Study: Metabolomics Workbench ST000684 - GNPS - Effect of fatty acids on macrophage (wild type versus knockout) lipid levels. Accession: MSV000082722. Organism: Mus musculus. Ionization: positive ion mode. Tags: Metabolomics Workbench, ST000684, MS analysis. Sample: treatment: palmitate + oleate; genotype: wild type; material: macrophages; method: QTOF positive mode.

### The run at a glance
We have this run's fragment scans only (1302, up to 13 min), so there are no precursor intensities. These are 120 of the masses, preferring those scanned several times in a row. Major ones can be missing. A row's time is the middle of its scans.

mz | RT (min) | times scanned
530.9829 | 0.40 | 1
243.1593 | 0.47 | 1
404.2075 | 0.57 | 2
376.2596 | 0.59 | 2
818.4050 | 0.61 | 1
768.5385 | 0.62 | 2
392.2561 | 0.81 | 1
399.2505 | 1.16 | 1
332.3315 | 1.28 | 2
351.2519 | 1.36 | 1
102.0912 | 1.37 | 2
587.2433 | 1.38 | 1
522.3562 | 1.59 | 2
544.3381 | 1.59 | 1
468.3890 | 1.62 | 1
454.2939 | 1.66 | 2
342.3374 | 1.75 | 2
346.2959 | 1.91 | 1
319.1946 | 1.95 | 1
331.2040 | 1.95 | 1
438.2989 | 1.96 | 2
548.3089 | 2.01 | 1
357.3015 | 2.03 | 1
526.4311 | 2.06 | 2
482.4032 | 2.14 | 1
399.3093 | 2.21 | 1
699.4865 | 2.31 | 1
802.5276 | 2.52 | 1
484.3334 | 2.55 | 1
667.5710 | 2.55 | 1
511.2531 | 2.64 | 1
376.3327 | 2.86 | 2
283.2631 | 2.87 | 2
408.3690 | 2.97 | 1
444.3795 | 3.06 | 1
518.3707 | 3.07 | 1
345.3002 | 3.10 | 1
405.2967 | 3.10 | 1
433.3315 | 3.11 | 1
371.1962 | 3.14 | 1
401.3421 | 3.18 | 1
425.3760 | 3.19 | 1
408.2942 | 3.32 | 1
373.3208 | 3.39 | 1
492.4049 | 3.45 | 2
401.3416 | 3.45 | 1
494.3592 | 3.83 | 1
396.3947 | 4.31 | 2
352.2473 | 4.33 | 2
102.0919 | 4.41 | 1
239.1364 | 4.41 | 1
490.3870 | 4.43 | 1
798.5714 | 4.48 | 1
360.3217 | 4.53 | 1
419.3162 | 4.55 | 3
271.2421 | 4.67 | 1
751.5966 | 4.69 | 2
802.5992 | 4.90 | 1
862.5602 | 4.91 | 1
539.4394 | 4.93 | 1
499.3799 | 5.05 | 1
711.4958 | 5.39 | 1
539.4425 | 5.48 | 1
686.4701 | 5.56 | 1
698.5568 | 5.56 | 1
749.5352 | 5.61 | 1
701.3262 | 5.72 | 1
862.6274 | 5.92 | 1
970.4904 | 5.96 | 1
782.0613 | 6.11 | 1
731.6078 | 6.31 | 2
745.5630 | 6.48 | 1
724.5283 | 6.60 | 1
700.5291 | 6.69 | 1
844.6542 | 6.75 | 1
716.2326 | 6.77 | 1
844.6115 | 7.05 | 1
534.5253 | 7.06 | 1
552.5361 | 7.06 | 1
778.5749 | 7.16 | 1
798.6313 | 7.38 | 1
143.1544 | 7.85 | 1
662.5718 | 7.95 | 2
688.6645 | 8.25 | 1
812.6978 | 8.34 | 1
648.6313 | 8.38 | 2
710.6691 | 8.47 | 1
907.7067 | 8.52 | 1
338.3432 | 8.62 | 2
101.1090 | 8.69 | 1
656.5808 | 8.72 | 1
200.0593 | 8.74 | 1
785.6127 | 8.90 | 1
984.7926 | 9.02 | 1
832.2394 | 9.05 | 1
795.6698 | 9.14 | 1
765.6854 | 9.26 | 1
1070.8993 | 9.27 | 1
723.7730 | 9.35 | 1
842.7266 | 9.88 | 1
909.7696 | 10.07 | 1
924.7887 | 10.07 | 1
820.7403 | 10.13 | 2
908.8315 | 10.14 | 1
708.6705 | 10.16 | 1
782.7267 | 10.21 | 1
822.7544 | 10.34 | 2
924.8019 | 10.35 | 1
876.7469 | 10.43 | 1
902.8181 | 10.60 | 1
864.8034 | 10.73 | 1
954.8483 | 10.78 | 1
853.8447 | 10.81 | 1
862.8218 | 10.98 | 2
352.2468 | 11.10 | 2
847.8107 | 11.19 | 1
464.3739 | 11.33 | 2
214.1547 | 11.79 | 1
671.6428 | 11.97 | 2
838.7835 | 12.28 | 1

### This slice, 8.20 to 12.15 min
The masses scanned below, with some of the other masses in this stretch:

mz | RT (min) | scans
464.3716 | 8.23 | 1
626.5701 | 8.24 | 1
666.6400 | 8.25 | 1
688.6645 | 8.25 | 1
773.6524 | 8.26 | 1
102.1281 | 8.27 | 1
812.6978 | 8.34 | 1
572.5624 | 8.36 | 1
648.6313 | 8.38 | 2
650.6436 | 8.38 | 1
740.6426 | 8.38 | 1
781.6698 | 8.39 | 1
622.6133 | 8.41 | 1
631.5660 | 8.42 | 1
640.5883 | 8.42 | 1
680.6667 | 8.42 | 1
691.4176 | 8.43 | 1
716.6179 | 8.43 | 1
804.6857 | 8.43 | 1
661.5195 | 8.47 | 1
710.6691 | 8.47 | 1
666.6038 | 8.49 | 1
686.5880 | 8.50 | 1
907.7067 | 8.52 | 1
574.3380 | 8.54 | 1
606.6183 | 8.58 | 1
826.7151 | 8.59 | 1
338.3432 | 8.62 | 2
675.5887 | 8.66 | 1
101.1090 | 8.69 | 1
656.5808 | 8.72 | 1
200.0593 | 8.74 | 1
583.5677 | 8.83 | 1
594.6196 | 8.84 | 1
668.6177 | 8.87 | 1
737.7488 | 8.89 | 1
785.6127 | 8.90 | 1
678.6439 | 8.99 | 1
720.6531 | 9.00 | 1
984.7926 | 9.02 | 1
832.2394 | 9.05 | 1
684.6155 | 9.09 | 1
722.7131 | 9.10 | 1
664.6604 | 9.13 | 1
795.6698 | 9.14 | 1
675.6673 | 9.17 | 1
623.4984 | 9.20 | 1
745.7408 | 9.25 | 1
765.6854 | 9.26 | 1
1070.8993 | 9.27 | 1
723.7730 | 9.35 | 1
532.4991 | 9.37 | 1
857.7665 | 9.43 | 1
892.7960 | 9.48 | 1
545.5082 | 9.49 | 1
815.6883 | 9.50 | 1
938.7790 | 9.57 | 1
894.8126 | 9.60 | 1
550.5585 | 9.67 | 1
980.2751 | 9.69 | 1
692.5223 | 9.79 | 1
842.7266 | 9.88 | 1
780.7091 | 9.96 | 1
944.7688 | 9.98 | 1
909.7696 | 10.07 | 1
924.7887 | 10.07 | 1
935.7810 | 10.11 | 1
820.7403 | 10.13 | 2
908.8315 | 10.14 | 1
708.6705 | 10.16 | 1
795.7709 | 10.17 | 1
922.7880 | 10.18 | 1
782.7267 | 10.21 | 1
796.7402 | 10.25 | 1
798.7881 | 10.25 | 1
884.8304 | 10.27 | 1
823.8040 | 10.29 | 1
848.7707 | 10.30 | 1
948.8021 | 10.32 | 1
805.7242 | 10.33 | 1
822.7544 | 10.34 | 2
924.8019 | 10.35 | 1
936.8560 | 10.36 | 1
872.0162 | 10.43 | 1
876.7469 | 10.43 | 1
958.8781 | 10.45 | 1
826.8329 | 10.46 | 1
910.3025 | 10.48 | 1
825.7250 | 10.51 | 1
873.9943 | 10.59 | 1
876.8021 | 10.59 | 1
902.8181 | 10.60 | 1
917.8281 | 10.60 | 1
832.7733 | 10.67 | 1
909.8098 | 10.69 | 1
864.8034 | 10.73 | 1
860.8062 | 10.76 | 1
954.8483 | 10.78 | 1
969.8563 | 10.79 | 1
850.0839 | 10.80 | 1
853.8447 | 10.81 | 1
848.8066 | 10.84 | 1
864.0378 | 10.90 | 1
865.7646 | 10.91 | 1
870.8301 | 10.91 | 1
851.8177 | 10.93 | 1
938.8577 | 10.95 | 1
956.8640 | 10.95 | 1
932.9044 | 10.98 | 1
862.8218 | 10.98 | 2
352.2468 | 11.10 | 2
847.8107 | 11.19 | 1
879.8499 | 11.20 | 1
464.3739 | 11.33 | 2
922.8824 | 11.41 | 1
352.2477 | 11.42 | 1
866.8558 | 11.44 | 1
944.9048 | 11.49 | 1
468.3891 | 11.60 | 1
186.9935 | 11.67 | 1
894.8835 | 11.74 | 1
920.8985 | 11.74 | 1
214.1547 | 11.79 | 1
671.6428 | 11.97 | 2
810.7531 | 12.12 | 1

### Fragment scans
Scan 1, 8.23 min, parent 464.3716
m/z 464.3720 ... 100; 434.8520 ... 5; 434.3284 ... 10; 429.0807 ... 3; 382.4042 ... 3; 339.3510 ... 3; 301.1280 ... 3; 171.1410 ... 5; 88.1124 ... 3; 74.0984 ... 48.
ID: Ion formula probably C28H50NO4+. This scan alone may not settle the call.

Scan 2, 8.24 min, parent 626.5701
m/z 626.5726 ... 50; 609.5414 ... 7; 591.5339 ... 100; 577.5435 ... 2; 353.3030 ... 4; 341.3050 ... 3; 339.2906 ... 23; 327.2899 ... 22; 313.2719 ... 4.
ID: Level 3: DG 17:0_18:1 | C38H72O5 | [M+NH4]+. Double-bond positions are not determined.
Peaks: 626.5726 C38H76NO5+ precursor; 591.5339 C38H71O4+; 339.2906 C21H39O3+; 327.2899 C20H39O3+

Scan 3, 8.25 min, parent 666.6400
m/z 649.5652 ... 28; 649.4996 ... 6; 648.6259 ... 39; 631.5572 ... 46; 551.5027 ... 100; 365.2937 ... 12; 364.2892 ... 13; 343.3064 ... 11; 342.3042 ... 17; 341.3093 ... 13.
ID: Tentatively the lipid Cer 42:1;O3 (C42H83NO4, [M+H]+).
Peaks: 648.6259 C42H82NO3+; 551.5027 C35H67O4+; 341.3093 C24H39N+•

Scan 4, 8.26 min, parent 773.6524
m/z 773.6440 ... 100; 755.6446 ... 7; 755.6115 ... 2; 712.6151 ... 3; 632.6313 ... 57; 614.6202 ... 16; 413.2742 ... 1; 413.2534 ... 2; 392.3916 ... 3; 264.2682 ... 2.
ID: Losses from the precursor: H2O to 755.6446, C2H8NO4P to 632.6313.

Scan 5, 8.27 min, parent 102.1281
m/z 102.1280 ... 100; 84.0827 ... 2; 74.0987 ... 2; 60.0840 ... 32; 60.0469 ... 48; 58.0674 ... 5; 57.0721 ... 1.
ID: Ion formula probably C6H16N+.

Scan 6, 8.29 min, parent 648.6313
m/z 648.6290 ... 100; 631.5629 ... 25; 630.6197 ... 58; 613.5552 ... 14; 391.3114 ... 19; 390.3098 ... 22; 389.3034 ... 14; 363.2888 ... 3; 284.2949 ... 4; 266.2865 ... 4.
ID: C42H82NO3+; most likely C42H81NO3 as [M+H]+. No structure assigned.

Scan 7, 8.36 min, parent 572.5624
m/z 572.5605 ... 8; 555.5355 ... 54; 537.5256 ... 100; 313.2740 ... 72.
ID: Ion formula probably C35H74NO4+.
Peaks: 572.5605 C35H74NO4+ precursor; 555.5355 C35H71O4+; 537.5256 C35H69O3+; 313.2740 C19H37O3+

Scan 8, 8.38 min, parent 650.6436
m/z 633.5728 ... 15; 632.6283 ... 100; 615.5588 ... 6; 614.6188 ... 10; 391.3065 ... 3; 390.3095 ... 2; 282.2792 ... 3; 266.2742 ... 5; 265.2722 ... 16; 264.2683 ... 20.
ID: The ion is C42H84NO3+. This scan alone may not settle the call.

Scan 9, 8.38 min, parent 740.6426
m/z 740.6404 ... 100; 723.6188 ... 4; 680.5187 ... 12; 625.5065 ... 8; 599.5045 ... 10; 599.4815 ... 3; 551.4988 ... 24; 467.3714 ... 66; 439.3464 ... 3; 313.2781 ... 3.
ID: Ion formula probably C44H86NO7+.
Peaks: 740.6404 C44H86NO7+ precursor; 625.5065 C37H69O7+; 467.3714 C28H51O5+

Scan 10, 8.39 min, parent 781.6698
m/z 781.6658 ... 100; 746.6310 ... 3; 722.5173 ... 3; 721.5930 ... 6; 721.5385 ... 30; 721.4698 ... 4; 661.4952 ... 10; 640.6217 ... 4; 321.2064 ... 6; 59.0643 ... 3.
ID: Ion formula probably C46H89N2O7+. This ion alone may not settle the call.

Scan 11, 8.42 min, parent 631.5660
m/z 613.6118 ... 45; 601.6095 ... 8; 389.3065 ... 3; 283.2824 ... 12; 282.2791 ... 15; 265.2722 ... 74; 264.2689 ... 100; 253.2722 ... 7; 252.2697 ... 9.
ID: Ion formula probably C41H75O4+. This ion alone may not settle the call.

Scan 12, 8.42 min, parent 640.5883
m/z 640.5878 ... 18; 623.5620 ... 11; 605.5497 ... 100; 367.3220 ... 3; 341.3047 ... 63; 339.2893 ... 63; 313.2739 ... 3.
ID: Lipid: DG 18:0_18:1 (C39H74O5, [M+NH4]+). Double-bond positions are not determined.
Peaks: 640.5878 C39H78NO5+ precursor; 623.5620 C39H75O5+; 605.5497 C39H73O4+; 341.3047 C21H41O3+; 339.2893 C21H39O3+

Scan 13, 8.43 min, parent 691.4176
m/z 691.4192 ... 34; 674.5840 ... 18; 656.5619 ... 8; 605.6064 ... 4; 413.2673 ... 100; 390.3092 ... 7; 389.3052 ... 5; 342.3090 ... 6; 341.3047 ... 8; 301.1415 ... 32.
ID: C40H60NaO8+; most likely C40H60O8 as [M+Na]+. No structure assigned.
Peaks: 691.4192 C40H60NaO8+ precursor; 389.3052 C25H41O3+; 341.3047 C21H41O3+; 301.1415 C16H22NaO4+

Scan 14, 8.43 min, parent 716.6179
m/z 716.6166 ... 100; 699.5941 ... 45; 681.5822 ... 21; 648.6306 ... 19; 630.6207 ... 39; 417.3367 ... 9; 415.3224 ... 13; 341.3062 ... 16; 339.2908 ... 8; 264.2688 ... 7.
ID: The ion is C45H82NO5+. Class: Glycerolipids.
Peaks: 716.6166 C45H82NO5+ precursor; 699.5941 C45H79O5+; 681.5822 C45H77O4+; 630.6207 C42H80NO2+; 417.3367 C27H45O3+; 415.3224 C27H43O3+; 341.3062 C21H41O3+; 339.2908 C21H39O3+; 264.2688 C18H34N+

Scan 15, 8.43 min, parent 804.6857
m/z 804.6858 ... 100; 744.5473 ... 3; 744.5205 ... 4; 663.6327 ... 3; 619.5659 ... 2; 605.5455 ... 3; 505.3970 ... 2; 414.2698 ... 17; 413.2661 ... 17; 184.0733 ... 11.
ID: ether phosphatidylcholine; PC O-38:0; C46H94NO7P; [M+H]+. Sum composition; the individual chains are not resolved.
Peaks: 804.6858 C46H95NO7P+ precursor; 663.6327 C43H83O4+; 413.2661 C19H42O7P+; 184.0733 C5H15NO4P+

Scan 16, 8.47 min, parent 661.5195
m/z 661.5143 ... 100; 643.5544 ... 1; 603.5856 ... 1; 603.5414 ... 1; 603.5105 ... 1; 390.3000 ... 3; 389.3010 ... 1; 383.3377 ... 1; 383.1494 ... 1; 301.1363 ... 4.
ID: Appears at about the same time as scan 12, and together they fit one molecule, C39H74O5, as [M+NH4]+ there and [M+K]+ here. That would make the ion C39H74KO5+.

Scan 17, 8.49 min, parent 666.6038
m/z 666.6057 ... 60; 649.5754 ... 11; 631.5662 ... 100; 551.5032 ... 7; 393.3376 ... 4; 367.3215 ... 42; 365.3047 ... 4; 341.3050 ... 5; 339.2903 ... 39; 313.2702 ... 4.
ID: Fragments are those of a diacylglycerol. Mass fits DG 18:1_20:1, C41H76O5, as [M+NH4]+. Chain lengths come from the fragments; sn-positions and double-bond positions are open.
Peaks: 666.6057 C41H80NO5+ precursor; 649.5754 C41H77O5+; 631.5662 C41H75O4+; 551.5032 C35H67O4+; 367.3215 C23H43O3+; 341.3050 C21H41O3+; 339.2903 C21H39O3+

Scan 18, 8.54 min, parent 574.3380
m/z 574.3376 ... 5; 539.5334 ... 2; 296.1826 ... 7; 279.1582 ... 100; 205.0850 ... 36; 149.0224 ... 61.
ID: Tentatively Dibutyl phthalate, CCCCOC(=O)c1ccccc1C(=O)OCCCC or a related isomer (C16H22O4, [2M+NH4]+). This ion alone may not settle the call.
Peaks: 574.3376 C32H48NO8+ precursor; 279.1582 C16H23O4+; 205.0850 C12H13O3+; 149.0224 C8H5O3+

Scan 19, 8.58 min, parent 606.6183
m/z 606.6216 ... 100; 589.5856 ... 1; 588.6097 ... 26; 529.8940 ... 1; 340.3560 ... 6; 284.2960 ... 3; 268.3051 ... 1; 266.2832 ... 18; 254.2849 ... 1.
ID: The ion is C40H80NO2+. Class: Sphingolipids.
Peaks: 606.6216 C40H80NO2+ precursor; 588.6097 C40H78NO+; 340.3560 C22H46NO+; 284.2960 C18H38NO+; 266.2832 C18H36N+

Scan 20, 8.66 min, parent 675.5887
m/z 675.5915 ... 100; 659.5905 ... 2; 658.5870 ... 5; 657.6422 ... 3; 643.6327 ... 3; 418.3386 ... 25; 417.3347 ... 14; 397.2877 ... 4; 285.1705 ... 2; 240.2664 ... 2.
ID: Tentative formulas, best first: C38H79N2O7+ 0.10.

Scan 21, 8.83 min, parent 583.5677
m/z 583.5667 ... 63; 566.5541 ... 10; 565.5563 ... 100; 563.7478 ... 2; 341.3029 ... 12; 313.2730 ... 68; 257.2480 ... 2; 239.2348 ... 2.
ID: The ion is C37H75O4+. Class: Glycerolipids.
Peaks: 583.5667 C37H75O4+ precursor; 565.5563 C37H73O3+; 313.2730 C19H37O3+

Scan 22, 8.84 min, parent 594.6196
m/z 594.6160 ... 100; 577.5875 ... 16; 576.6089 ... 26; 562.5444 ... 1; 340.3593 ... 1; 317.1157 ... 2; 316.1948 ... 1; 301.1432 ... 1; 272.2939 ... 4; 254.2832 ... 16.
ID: C39H80NO2+; most likely C39H79NO2 as [M+H]+. No structure assigned.
Peaks: 594.6160 C39H80NO2+ precursor; 576.6089 C39H78NO+; 340.3593 C22H46NO+; 272.2939 C17H38NO+; 254.2832 C17H36N+
Structure candidates for C39H79NO2 [M+H]+, most likely first: CCCCCCCCCCCCCCCCCCCCCC(=O)NC(C)C(O)CCCCCCCCCCCCCC (in silico), p=0.07; CCCCCCCCCCCCCCCCCCCCCC(=O)NCC(O)CCCCCCCCCCCCCCC (in silico), p=0.06; not listed, p=0.87

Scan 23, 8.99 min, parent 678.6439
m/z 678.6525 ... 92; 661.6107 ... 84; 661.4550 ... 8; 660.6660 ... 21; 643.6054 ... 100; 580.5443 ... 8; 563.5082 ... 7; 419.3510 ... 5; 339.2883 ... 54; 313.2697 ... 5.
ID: Losses from the precursor: H2O + NH3 to 643.6054. Tentative formulas, best first: C43H84NO4+ 0.47.

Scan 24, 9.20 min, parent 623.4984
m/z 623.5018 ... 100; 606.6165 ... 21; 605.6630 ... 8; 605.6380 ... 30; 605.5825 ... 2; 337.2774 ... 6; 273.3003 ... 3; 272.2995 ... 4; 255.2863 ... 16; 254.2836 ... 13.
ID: Likely inorganic or metal-containing ion. This scan alone may not settle the call.

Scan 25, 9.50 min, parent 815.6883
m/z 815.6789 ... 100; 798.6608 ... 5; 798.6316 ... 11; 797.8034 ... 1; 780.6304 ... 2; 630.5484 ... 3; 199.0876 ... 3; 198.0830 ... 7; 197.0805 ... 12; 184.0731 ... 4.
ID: Losses from the precursor: NH3 to 798.6608.

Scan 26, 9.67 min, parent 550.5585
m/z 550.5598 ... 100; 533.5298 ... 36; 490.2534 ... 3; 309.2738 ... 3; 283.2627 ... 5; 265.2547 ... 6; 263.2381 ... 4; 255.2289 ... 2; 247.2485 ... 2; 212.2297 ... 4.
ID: Losses from the precursor: NH3 to 533.5298. Tentative formulas, best first: C36H72NO2+ 0.64. Under C36H72NO2+: fragment formulas: 533.5298 C36H69O2+, 283.2627 C18H35O2+, 263.2381 C18H31O+.

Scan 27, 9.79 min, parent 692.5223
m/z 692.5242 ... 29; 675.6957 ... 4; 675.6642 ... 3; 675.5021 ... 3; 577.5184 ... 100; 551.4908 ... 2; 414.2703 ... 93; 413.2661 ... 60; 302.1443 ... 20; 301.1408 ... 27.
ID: Ion formula probably C37H75NO8P+. Class: Glycerophospholipids.
Peaks: 692.5242 C37H75NO8P+ precursor; 413.2661 C19H42O7P+; 301.1408 C11H26O7P+

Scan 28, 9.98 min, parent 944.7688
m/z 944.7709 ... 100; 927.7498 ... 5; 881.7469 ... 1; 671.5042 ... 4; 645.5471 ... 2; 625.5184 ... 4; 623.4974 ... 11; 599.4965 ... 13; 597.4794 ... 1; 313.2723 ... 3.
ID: The ion is C61H102NO6+. This scan alone may not settle the call.

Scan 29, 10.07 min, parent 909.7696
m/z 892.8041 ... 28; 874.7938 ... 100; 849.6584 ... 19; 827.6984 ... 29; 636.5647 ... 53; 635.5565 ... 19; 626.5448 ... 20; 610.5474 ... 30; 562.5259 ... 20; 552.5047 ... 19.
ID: Ion formula probably C58H102NO6+. What was isolated is the M+1 isotope of that ion.

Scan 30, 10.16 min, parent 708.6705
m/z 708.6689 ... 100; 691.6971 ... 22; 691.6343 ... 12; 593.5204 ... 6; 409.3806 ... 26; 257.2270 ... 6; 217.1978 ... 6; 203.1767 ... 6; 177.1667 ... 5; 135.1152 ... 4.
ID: Ion formula probably C48H86NO2+. This scan alone may not settle the call.

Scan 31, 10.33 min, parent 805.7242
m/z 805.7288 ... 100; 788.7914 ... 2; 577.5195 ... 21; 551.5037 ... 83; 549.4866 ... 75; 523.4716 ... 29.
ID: Ion formula probably C51H97O6+.
Peaks: 805.7288 C51H97O6+ precursor; 577.5195 C37H69O4+; 551.5037 C35H67O4+; 549.4866 C35H65O4+; 523.4716 C33H63O4+

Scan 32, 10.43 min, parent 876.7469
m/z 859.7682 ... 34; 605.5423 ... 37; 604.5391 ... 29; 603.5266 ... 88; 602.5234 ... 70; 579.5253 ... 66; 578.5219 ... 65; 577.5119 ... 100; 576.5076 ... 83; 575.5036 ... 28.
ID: Ion formula probably C55H99NNaO5+. This ion alone may not settle the call.

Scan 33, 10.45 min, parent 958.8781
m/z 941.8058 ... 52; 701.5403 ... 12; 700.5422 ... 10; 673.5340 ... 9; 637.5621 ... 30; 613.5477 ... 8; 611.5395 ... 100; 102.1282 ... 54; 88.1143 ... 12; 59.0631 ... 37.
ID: Ion formula probably C61H116NO6+.

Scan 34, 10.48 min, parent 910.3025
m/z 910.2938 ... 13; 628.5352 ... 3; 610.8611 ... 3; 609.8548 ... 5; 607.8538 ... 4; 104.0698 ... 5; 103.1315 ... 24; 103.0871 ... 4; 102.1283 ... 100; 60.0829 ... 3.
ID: By mass alone: 104.0698 C4H10NO2+, 102.1283 C6H16N+.

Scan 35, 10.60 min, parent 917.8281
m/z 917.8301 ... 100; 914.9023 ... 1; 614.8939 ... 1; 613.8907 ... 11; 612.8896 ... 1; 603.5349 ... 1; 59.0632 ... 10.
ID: The ion is C57H109N2O6+. This ion alone may not settle the call.

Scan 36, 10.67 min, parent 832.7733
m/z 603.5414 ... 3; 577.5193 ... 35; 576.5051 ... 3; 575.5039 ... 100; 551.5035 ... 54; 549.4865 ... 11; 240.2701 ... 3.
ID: Ion formula probably C53H102NO5+.
Peaks: 577.5193 C37H69O4+; 575.5039 C37H67O4+; 551.5035 C35H67O4+; 549.4865 C35H65O4+

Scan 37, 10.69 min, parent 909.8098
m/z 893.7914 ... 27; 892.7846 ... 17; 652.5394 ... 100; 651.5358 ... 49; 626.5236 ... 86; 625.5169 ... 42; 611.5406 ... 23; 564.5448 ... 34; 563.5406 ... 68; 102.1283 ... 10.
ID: Ion formula probably C59H106NO5+.

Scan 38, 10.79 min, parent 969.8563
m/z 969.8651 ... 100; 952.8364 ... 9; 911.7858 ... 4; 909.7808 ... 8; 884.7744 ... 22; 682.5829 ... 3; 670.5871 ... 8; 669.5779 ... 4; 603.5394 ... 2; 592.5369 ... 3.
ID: Ion formula probably C61H113N2O6+. This ion alone may not settle the call.
Peaks: 969.8651 C61H113N2O6+ precursor; 952.8364 C61H110NO6+; 911.7858 C57H103N2O6+; 909.7808 C58H103NO6+•; 669.5779 C39H77N2O6+

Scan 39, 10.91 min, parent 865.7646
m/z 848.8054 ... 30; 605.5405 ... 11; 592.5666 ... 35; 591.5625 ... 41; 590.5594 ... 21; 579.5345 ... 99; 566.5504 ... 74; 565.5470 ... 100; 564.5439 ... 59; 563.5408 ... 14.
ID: The ion is C55H102NaO5+. This ion alone may not settle the call. Much of the strong signal is not assigned to this ion.

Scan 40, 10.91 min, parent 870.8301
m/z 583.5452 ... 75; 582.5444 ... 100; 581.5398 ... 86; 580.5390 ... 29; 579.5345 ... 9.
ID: Ion formula probably C57H108NO4+. This ion alone may not settle the call.
Peaks: 583.5452 C40H71O2+; 582.5444 C36H72NO4+; 579.5345 C37H71O4+

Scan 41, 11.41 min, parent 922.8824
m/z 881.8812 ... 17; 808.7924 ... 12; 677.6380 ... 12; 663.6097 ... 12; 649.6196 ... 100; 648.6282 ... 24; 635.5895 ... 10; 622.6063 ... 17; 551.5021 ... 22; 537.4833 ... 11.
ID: The ion is C58H116NO6+.

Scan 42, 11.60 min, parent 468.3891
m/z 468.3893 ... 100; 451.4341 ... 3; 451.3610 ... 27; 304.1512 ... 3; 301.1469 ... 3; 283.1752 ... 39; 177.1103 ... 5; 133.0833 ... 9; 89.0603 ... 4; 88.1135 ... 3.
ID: Ion formula probably C24H54NO7+. The call may need more than this one scan.
Peaks: 468.3893 C24H54NO7+ precursor; 451.3610 C24H51O7+; 283.1752 C12H27O7+

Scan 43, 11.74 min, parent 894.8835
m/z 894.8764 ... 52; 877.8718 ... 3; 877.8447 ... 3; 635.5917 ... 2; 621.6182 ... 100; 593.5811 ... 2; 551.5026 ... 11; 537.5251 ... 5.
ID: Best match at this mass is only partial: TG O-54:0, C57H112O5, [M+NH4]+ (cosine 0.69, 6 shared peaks).

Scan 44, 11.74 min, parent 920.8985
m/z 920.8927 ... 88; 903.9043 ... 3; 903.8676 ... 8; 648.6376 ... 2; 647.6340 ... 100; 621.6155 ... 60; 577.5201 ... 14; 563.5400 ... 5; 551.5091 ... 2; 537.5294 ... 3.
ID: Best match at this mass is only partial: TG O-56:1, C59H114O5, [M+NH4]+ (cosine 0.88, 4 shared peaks).

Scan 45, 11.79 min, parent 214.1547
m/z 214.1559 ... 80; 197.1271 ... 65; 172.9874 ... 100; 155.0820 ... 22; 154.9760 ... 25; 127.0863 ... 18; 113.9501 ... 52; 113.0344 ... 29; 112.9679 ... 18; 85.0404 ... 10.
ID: Ion formula probably C10H20N3O2+. The call may need more than this one scan.

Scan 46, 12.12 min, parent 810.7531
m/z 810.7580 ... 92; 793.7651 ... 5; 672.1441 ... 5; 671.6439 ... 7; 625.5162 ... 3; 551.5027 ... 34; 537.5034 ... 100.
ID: Ion formula probably C50H100NO6+.

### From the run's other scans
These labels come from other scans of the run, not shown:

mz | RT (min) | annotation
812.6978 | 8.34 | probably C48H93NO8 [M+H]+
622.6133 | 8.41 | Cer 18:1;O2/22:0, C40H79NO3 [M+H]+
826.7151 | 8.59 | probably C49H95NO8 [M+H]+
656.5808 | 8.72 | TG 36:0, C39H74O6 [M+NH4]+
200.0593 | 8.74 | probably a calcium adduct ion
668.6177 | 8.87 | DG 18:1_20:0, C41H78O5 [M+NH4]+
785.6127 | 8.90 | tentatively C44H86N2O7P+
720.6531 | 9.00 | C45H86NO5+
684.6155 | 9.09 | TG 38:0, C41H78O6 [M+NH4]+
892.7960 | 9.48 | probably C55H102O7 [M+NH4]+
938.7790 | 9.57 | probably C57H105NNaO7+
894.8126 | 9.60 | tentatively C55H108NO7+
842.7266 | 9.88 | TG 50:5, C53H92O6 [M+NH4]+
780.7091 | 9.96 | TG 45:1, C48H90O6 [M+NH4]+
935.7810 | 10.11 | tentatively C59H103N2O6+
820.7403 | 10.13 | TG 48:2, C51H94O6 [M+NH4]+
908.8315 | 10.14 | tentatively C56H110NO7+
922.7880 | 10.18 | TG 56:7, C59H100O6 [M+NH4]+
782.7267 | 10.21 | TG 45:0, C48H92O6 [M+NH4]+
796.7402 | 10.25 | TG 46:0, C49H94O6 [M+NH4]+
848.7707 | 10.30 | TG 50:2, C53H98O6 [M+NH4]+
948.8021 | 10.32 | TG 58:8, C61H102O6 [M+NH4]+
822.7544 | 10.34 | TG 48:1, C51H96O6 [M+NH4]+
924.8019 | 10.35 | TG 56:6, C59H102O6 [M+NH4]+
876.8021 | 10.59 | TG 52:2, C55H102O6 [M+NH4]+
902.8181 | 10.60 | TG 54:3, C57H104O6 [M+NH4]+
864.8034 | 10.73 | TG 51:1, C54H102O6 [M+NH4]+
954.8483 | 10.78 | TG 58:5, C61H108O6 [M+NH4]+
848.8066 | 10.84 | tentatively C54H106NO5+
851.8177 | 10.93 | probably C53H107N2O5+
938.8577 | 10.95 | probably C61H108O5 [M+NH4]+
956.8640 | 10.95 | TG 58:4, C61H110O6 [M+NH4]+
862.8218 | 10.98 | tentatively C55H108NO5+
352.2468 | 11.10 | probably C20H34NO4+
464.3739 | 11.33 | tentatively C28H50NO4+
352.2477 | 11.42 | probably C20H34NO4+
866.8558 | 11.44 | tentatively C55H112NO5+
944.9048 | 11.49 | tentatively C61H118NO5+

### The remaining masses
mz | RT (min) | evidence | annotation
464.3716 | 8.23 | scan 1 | tentatively C28H50NO4+
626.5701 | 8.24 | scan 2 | DG 17:0_18:1, C38H72O5 [M+NH4]+
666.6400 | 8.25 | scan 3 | tentatively Cer 42:1;O3, C42H83NO4 [M+H]+
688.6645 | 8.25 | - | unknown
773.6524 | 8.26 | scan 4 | unknown
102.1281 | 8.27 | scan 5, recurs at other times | tentatively C6H16N+ (perhaps background, or a peak's tail)
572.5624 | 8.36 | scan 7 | tentatively C35H74NO4+
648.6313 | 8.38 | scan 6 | probably C42H81NO3 [M+H]+
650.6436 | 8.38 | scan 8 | probably C42H84NO3+
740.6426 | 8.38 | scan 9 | tentatively C44H86NO7+
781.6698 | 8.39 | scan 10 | tentatively C46H89N2O7+
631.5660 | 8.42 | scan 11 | tentatively C41H75O4+
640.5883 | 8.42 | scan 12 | DG 18:0_18:1, C39H74O5 [M+NH4]+
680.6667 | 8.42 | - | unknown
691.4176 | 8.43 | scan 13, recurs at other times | probably C40H60O8 [M+Na]+ (perhaps background, or a peak's tail)
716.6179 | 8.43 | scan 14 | C45H82NO5+
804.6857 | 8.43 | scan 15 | PC O-38:0, C46H94NO7P [M+H]+
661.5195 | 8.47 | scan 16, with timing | probably [M+K]+ of the molecule that gives 640.5883 (DG 18:0_18:1)
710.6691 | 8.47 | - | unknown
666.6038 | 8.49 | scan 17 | DG 18:1_20:1, C41H76O5 [M+NH4]+
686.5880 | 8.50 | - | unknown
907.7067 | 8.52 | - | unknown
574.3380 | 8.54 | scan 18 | tentatively Dibutyl phthalate or an isomer, C16H22O4 [2M+NH4]+, usually a lab contaminant
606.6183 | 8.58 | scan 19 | C40H80NO2+
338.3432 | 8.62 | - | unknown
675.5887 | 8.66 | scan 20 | unknown
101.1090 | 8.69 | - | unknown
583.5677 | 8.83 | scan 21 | C37H75O4+
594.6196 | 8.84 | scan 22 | probably C39H79NO2 [M+H]+
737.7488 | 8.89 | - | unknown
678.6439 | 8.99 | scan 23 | unknown
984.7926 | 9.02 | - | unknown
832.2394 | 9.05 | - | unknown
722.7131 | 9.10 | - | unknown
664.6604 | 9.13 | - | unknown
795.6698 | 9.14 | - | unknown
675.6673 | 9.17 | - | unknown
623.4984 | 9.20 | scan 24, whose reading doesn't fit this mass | unknown
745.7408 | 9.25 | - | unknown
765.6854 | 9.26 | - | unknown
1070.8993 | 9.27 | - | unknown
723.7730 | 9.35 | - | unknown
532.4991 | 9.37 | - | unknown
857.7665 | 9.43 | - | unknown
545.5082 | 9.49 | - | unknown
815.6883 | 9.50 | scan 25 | unknown
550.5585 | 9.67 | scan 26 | unknown
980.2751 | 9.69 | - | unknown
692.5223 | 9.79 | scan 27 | tentatively C37H75NO8P+
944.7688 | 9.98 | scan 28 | probably C61H102NO6+
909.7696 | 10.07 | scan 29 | perhaps an isotope peak of C58H102NO6+
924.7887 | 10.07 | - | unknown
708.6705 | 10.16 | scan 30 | tentatively C48H86NO2+
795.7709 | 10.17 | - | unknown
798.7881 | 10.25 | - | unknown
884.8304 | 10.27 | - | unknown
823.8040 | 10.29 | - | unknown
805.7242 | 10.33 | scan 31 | tentatively C51H97O6+
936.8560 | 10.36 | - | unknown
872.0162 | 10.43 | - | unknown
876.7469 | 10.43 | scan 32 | tentatively C55H99NNaO5+
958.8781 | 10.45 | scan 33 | tentatively C61H116NO6+
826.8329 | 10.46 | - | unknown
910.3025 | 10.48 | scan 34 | unknown
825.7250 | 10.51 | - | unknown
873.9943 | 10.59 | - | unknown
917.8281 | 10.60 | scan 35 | probably C57H109N2O6+
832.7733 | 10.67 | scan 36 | tentatively C53H102NO5+
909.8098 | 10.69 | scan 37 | perhaps an isotope peak of C59H106NO5+
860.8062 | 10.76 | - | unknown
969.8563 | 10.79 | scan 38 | tentatively C61H113N2O6+
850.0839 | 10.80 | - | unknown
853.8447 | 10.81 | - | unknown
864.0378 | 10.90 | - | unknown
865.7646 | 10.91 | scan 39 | probably C55H102NaO5+ (the spectrum may be mixed)
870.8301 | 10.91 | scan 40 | tentatively C57H108NO4+
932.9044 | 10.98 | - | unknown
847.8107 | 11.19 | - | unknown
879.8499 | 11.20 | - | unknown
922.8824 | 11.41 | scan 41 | probably C58H116NO6+
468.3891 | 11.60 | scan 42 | tentatively C24H54NO7+
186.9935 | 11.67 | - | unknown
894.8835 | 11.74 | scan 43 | unknown
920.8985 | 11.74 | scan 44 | unknown
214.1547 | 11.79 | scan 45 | tentatively C10H20N3O2+
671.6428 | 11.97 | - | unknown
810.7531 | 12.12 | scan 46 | tentatively C50H100NO6+

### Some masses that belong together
- At 8.42 min, 2 masses probably come from one molecule, DG 18:0_18:1 (C39H74O5): 640.5883 [M+NH4]+ and 661.5195 [M+K]+.